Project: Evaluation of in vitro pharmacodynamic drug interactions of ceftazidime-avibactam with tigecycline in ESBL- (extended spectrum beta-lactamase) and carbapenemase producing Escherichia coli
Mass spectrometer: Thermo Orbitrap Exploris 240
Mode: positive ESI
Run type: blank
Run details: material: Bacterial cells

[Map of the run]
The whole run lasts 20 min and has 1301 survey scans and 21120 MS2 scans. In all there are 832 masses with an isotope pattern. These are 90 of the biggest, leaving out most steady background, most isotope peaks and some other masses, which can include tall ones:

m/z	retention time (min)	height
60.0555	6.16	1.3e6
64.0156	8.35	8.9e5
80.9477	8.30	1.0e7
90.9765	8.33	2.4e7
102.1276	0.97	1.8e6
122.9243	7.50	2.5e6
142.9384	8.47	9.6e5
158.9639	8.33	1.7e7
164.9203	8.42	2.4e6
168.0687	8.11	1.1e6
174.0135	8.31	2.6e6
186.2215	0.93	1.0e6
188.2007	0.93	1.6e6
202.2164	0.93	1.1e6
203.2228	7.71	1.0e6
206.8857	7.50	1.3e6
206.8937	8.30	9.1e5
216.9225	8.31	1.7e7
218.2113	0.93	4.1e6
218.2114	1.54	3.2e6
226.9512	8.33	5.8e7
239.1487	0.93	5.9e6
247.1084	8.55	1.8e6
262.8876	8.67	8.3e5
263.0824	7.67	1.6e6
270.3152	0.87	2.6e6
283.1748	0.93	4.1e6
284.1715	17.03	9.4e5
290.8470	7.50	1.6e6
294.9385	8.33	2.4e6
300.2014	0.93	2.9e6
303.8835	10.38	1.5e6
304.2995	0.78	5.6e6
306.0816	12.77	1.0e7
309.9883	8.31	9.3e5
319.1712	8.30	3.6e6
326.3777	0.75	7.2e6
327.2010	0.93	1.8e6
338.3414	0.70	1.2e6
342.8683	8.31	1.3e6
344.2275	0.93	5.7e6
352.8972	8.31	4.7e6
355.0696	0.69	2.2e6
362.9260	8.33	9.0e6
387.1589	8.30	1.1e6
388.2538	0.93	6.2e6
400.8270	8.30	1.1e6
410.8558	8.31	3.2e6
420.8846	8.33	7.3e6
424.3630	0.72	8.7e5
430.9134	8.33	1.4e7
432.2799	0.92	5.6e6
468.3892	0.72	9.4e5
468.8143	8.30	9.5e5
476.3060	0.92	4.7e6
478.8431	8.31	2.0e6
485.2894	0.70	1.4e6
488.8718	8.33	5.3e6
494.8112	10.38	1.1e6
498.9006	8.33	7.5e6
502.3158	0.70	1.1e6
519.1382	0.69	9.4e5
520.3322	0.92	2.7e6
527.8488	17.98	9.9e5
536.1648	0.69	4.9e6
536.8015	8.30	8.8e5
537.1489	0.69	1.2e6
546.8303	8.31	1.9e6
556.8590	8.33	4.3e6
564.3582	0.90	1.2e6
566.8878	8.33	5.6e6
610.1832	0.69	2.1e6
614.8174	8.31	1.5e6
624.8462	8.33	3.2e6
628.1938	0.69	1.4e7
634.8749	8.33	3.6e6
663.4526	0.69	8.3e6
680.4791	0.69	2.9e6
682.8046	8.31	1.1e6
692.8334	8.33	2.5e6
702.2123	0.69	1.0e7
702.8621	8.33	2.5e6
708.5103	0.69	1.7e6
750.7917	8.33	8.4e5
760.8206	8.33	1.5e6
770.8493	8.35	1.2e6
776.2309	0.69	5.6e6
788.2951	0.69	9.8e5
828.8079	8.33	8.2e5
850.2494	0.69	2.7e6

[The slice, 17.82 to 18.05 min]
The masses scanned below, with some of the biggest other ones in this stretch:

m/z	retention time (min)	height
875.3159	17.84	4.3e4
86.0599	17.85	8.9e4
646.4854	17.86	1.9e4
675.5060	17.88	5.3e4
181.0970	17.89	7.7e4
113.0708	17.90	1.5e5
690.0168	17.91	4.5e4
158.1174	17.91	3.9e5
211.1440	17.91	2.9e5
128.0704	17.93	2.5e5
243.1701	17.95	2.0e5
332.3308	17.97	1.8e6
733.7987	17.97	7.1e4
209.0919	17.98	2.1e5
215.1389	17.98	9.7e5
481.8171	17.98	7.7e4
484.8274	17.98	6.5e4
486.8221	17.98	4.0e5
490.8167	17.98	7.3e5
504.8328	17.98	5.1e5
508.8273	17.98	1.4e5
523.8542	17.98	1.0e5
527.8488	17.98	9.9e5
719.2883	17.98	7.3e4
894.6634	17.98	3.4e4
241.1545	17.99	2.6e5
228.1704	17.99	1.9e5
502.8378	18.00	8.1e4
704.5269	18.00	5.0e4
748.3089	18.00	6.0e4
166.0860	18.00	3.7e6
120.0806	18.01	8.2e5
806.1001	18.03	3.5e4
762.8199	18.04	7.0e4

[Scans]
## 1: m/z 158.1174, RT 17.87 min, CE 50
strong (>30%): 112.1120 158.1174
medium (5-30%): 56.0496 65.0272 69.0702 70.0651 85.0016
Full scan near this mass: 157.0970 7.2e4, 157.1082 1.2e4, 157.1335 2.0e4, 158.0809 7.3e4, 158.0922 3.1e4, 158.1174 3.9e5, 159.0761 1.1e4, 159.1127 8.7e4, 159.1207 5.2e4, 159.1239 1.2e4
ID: Ion C8H16NO2+, likely [M+H]+ of C8H15NO2; structure open. Confidence 0.84. Class: Carboxylic acids and derivatives.
Structure candidates for C8H15NO2 [M+H]+, most likely first: 18% 2-(ethenylamino)-4-methylpentanoic acid, C=CNC(CC(C)C)C(=O)O | 9% 2-methyl-4-(2-methylpropyl)-1,3-oxazolidin-5-one, CC(C)CC1NC(C)OC1=O | 6% 2-(pentylideneamino)propanoic acid, CCCCC=NC(C)C(=O)O | 5% C=CNC(C(=O)O)C(C)CC (in silico) | 62% none of these
Peak assignments: 158.1174 precursor | 112.1120 C7H14N+ loss of CH2O2 | 70.0651 C4H8N+ loss of C4H8O2 | 69.0702 C5H9+ loss of C3H7NO2 | 56.0496 C3H6N+ loss of C5H10O2

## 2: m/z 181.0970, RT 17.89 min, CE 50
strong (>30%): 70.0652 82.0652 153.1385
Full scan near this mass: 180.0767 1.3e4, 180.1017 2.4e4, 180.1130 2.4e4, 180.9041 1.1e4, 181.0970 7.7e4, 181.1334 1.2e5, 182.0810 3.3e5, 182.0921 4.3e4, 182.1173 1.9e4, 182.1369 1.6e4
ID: The ion is C9H13N2O2+. Confidence 0.94.
Peak assignments: 82.0652 C5H8N+ loss of C4H5NO2 | 70.0652 C4H8N+ loss of C5H5NO2

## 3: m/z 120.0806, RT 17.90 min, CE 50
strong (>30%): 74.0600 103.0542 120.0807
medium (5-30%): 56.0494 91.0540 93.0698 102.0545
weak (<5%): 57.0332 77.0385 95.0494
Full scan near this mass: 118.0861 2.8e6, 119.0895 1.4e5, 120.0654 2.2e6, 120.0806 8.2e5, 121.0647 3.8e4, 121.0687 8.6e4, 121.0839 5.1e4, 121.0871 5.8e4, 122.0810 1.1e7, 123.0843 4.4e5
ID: The ion is C8H10N+. Possibly formed in the source. Confidence 1.00.
Peak assignments: 120.0807 precursor | 103.0542 C8H7+ loss of NH3 | 93.0698 C7H9+ loss of HCN | 91.0540 C7H7+ loss of CH3N | 77.0385 C6H5+ loss of C2H5N | 56.0494 C3H6N+ loss of C5H4

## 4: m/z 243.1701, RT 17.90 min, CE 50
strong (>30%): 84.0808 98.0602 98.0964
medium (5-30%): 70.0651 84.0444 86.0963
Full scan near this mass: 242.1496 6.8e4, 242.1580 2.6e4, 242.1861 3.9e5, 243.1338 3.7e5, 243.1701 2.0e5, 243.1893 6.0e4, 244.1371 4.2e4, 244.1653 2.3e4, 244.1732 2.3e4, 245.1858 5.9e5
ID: The ion is C12H23N2O3+. Confidence 0.96.
Peak assignments: 98.0964 C6H12N+ loss of C6H11NO3 | 98.0602 C5H8NO+ loss of C7H15NO2 | 86.0963 C5H12N+ loss of C7H11NO3 | 84.0808 C5H10N+ loss of C7H13NO3 | 84.0444 C4H6NO+ loss of C8H17NO2 | 70.0651 C4H8N+ loss of C8H15NO3

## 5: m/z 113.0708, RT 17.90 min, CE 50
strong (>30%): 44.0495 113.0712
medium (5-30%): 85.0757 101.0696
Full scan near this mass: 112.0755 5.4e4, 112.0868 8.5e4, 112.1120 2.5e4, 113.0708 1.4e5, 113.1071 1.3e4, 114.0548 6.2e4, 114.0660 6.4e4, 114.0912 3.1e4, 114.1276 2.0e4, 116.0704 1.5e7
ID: The ion is C5H9N2O+. Confidence 0.95.
Peak assignments: 113.0712 precursor | 85.0757 C4H9N2+ loss of CO | 44.0495 C2H6N+ loss of C3H3NO

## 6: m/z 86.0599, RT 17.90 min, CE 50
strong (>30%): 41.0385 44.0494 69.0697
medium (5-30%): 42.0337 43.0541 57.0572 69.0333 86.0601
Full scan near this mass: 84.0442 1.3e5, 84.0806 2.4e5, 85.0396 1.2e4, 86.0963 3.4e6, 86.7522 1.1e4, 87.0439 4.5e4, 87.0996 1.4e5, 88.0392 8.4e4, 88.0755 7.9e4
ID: Ion C4H8NO+, likely [M+H]+ of C4H7NO; structure open. Confidence 0.91.
Structure candidates for C4H7NO [M+H]+, most likely first: 10% pyrrolidin-3-one, O=C1CCNC1 | 3% 2-methylazetidin-3-one, CC1NCC1=O | 87% none of these
Peak assignments: 86.0601 precursor | 69.0333 C4H5O+ loss of NH3 | 44.0494 C2H6N+ loss of C2H2O | 43.0541 C3H7+ loss of HNCO | 42.0337 C2H4N+ loss of C2H4O | 41.0385 C3H5+ loss of CH3NO

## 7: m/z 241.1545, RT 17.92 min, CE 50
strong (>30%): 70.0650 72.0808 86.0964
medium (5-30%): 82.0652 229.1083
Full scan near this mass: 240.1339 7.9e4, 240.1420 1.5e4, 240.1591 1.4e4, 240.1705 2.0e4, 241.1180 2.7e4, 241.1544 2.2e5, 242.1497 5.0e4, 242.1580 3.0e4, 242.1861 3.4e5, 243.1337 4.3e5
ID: The ion is C12H21N2O3+. Confidence 1.00.
Peak assignments: 86.0964 C5H12N+ loss of C7H9NO3 | 82.0652 C5H8N+ loss of C7H13NO3 | 72.0808 C4H10N+ loss of C8H11NO3 | 70.0650 C4H8N+ loss of C8H13NO3

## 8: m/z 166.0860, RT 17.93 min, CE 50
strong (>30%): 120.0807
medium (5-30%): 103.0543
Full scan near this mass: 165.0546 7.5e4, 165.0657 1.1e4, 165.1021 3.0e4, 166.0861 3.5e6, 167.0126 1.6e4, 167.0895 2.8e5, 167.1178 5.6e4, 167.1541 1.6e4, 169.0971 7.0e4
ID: Neutral formula C9H11NO2 ([M+H]+); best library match Phenylalanine, SMILES NC(Cc1ccccc1)C(=O)O. (Organic acids and derivatives > Carboxylic acids and derivatives).
Peak assignments: 120.0807 C8H10N+ loss of CH2O2 | 103.0543 C8H7+ loss of CH5NO2

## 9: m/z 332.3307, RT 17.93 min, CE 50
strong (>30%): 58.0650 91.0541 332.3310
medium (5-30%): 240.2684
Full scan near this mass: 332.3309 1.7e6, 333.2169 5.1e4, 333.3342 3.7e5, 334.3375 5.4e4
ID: The ion is C23H42N+. Confidence 1.00.
Peak assignments: 332.3310 precursor | 240.2684 C16H34N+ loss of C7H8 | 91.0541 C7H7+ | 58.0650 C3H8N+

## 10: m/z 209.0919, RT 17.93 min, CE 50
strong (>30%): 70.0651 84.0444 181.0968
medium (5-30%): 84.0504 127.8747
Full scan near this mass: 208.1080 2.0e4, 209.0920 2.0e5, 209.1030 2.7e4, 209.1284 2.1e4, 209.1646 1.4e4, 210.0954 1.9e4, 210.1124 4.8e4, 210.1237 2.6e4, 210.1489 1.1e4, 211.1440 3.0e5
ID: The ion is C10H13N2O3+. Confidence 0.99. Class: Carboxylic acids and derivatives.
Peak assignments: 181.0968 C9H13N2O2+ loss of CO | 84.0444 C4H6NO+ loss of C6H7NO2 | 70.0651 C4H8N+ loss of C6H5NO3

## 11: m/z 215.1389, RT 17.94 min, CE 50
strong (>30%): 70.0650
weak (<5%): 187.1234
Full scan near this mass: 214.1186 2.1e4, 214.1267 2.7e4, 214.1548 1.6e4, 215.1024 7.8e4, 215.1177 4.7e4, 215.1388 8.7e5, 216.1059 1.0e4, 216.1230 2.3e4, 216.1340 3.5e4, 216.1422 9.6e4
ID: Ion C10H19N2O3+, likely [M+H]+ of C10H18N2O3; structure open. Confidence 0.99. Class: Carboxylic acids and derivatives.
Structure candidates for C10H18N2O3 [M+H]+, most likely first: 41% H-Pro-Val-OH, CC(C)C(NC(=O)C1CCCN1)C(=O)O | 59% none of these
Peak assignments: 70.0650 C4H8N+ loss of C6H11NO3

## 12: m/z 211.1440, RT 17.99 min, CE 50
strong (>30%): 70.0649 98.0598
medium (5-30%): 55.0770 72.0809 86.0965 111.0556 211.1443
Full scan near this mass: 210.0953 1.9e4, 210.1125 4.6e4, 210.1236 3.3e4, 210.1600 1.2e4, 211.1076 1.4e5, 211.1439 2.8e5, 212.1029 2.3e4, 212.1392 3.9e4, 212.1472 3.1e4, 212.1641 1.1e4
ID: The ion is C11H19N2O2+. Confidence 1.00. Class: Carboxylic acids and derivatives.
Peak assignments: 211.1443 precursor | 111.0556 C5H7N2O+ loss of C6H12O | 98.0598 C5H8NO+ loss of C6H11NO | 86.0965 C5H12N+ loss of C6H7NO2 | 72.0809 C4H10N+ loss of C7H9NO2 | 70.0649 C4H8N+ loss of C7H11NO2

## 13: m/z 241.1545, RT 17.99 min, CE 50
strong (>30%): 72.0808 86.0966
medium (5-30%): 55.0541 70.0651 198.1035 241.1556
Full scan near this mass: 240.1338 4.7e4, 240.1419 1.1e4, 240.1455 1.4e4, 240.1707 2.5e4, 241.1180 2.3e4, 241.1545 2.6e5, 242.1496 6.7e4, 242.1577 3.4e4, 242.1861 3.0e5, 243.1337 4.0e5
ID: The ion is C12H21N2O3+. Confidence 0.99.
Peak assignments: 241.1556 precursor | 86.0966 C5H12N+ loss of C7H9NO3 | 72.0808 C4H10N+ loss of C8H11NO3 | 70.0651 C4H8N+ loss of C8H13NO3 | 55.0541 C4H7+ loss of C8H14N2O3

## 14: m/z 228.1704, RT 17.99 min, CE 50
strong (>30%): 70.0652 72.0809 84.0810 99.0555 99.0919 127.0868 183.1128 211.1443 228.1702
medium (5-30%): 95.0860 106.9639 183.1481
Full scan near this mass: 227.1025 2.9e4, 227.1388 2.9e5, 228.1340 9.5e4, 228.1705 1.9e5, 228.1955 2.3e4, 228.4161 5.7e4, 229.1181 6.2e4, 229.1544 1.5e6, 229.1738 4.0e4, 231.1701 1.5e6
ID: The ion is C11H22N3O2+. Confidence 0.97.
Peak assignments: 228.1702 precursor | 211.1443 C11H19N2O2+ loss of NH3 | 183.1128 C9H15N2O2+ loss of C2H7N | 127.0868 C6H11N2O+ loss of C5H11NO | 99.0919 C5H11N2+ loss of C6H11NO2 | 99.0555 C4H7N2O+ loss of C7H15NO | 95.0860 C7H11+ loss of C4H11N3O2 | 84.0810 C5H10N+ loss of C6H12N2O2 | 72.0809 C4H10N+ loss of C7H12N2O2 | 70.0652 C4H8N+ loss of C7H14N2O2

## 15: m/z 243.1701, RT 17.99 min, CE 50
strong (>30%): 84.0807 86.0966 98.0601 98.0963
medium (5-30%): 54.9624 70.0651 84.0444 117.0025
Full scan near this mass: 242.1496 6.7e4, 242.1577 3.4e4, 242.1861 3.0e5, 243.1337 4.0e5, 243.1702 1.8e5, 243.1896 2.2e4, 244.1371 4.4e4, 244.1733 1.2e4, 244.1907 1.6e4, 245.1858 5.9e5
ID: The ion is C12H23N2O3+. Confidence 0.96.
Peak assignments: 98.0963 C6H12N+ loss of C6H11NO3 | 98.0601 C5H8NO+ loss of C7H15NO2 | 86.0966 C5H12N+ loss of C7H11NO3 | 84.0807 C5H10N+ loss of C7H13NO3 | 84.0444 C4H6NO+ loss of C8H17NO2 | 70.0651 C4H8N+ loss of C8H15NO3

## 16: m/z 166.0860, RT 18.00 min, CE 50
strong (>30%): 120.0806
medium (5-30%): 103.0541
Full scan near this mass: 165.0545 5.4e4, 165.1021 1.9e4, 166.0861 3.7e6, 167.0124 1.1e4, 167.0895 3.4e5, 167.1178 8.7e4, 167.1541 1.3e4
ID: Level 2: Phenylalanine | C9H11NO2 | [M+H]+ | O=C(O)C(N)Cc1ccccc1. Compound class: Organic acids and derivatives > Carboxylic acids and derivatives.
Peak assignments: 120.0806 C8H10N+ loss of CH2O2 | 103.0541 C8H7+ loss of CH5NO2

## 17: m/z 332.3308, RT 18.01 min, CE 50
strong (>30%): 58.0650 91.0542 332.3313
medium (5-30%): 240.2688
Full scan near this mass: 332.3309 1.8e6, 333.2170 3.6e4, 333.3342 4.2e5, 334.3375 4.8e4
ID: The ion is C23H42N+. Confidence 1.00.
Peak assignments: 332.3313 precursor | 240.2688 C16H34N+ loss of C7H8 | 91.0542 C7H7+ | 58.0650 C3H8N+

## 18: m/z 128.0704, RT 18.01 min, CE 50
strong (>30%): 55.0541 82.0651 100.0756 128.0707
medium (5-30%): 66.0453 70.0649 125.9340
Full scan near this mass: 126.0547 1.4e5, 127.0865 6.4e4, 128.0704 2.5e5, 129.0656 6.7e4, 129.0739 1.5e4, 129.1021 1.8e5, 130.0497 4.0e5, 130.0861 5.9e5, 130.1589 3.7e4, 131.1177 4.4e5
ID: The ion is C6H10NO2+. Confidence 1.00.
Peak assignments: 128.0707 precursor | 100.0756 C5H10NO+ loss of CO | 82.0651 C5H8N+ loss of CH2O2 | 70.0649 C4H8N+ loss of C2H2O2 | 55.0541 C4H7+ loss of C2H3NO2

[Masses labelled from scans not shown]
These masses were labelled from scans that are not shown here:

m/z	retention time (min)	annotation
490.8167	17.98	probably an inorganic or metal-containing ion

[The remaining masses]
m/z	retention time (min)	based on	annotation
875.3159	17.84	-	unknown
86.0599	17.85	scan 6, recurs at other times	probably C4H7NO [M+H]+ (perhaps background, or a peak's tail)
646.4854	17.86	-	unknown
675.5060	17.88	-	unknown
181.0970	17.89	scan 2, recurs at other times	C9H13N2O2+ (perhaps background, or a peak's tail)
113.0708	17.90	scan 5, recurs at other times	C5H9N2O+ (perhaps background, or a peak's tail)
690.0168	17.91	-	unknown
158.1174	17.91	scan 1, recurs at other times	probably C8H15NO2 [M+H]+ (perhaps background, or a peak's tail)
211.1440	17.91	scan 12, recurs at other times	C11H19N2O2+ (perhaps background, or a peak's tail)
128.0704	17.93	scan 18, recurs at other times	C6H10NO2+ (perhaps background, or a peak's tail)
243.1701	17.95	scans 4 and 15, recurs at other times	C12H23N2O3+ (perhaps background, or a peak's tail)
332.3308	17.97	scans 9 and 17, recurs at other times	C23H42N+ (perhaps background, or a peak's tail)
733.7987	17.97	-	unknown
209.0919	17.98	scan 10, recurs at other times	C10H13N2O3+ (perhaps background, or a peak's tail)
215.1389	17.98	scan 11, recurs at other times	probably C10H18N2O3 [M+H]+ (perhaps background, or a peak's tail)
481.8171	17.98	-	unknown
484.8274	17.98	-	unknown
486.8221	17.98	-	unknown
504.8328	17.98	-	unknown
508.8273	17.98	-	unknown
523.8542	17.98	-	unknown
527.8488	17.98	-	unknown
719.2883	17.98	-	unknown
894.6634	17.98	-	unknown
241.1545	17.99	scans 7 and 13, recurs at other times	C12H21N2O3+ (perhaps background, or a peak's tail)
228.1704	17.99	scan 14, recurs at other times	C11H22N3O2+ (perhaps background, or a peak's tail)
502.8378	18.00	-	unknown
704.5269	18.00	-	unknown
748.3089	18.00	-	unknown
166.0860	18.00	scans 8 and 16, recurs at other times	putatively Phenylalanine, C9H11NO2 [M+H]+ (perhaps background, or a peak's tail)
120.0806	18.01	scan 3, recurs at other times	C8H10N+ (perhaps background, or a peak's tail)
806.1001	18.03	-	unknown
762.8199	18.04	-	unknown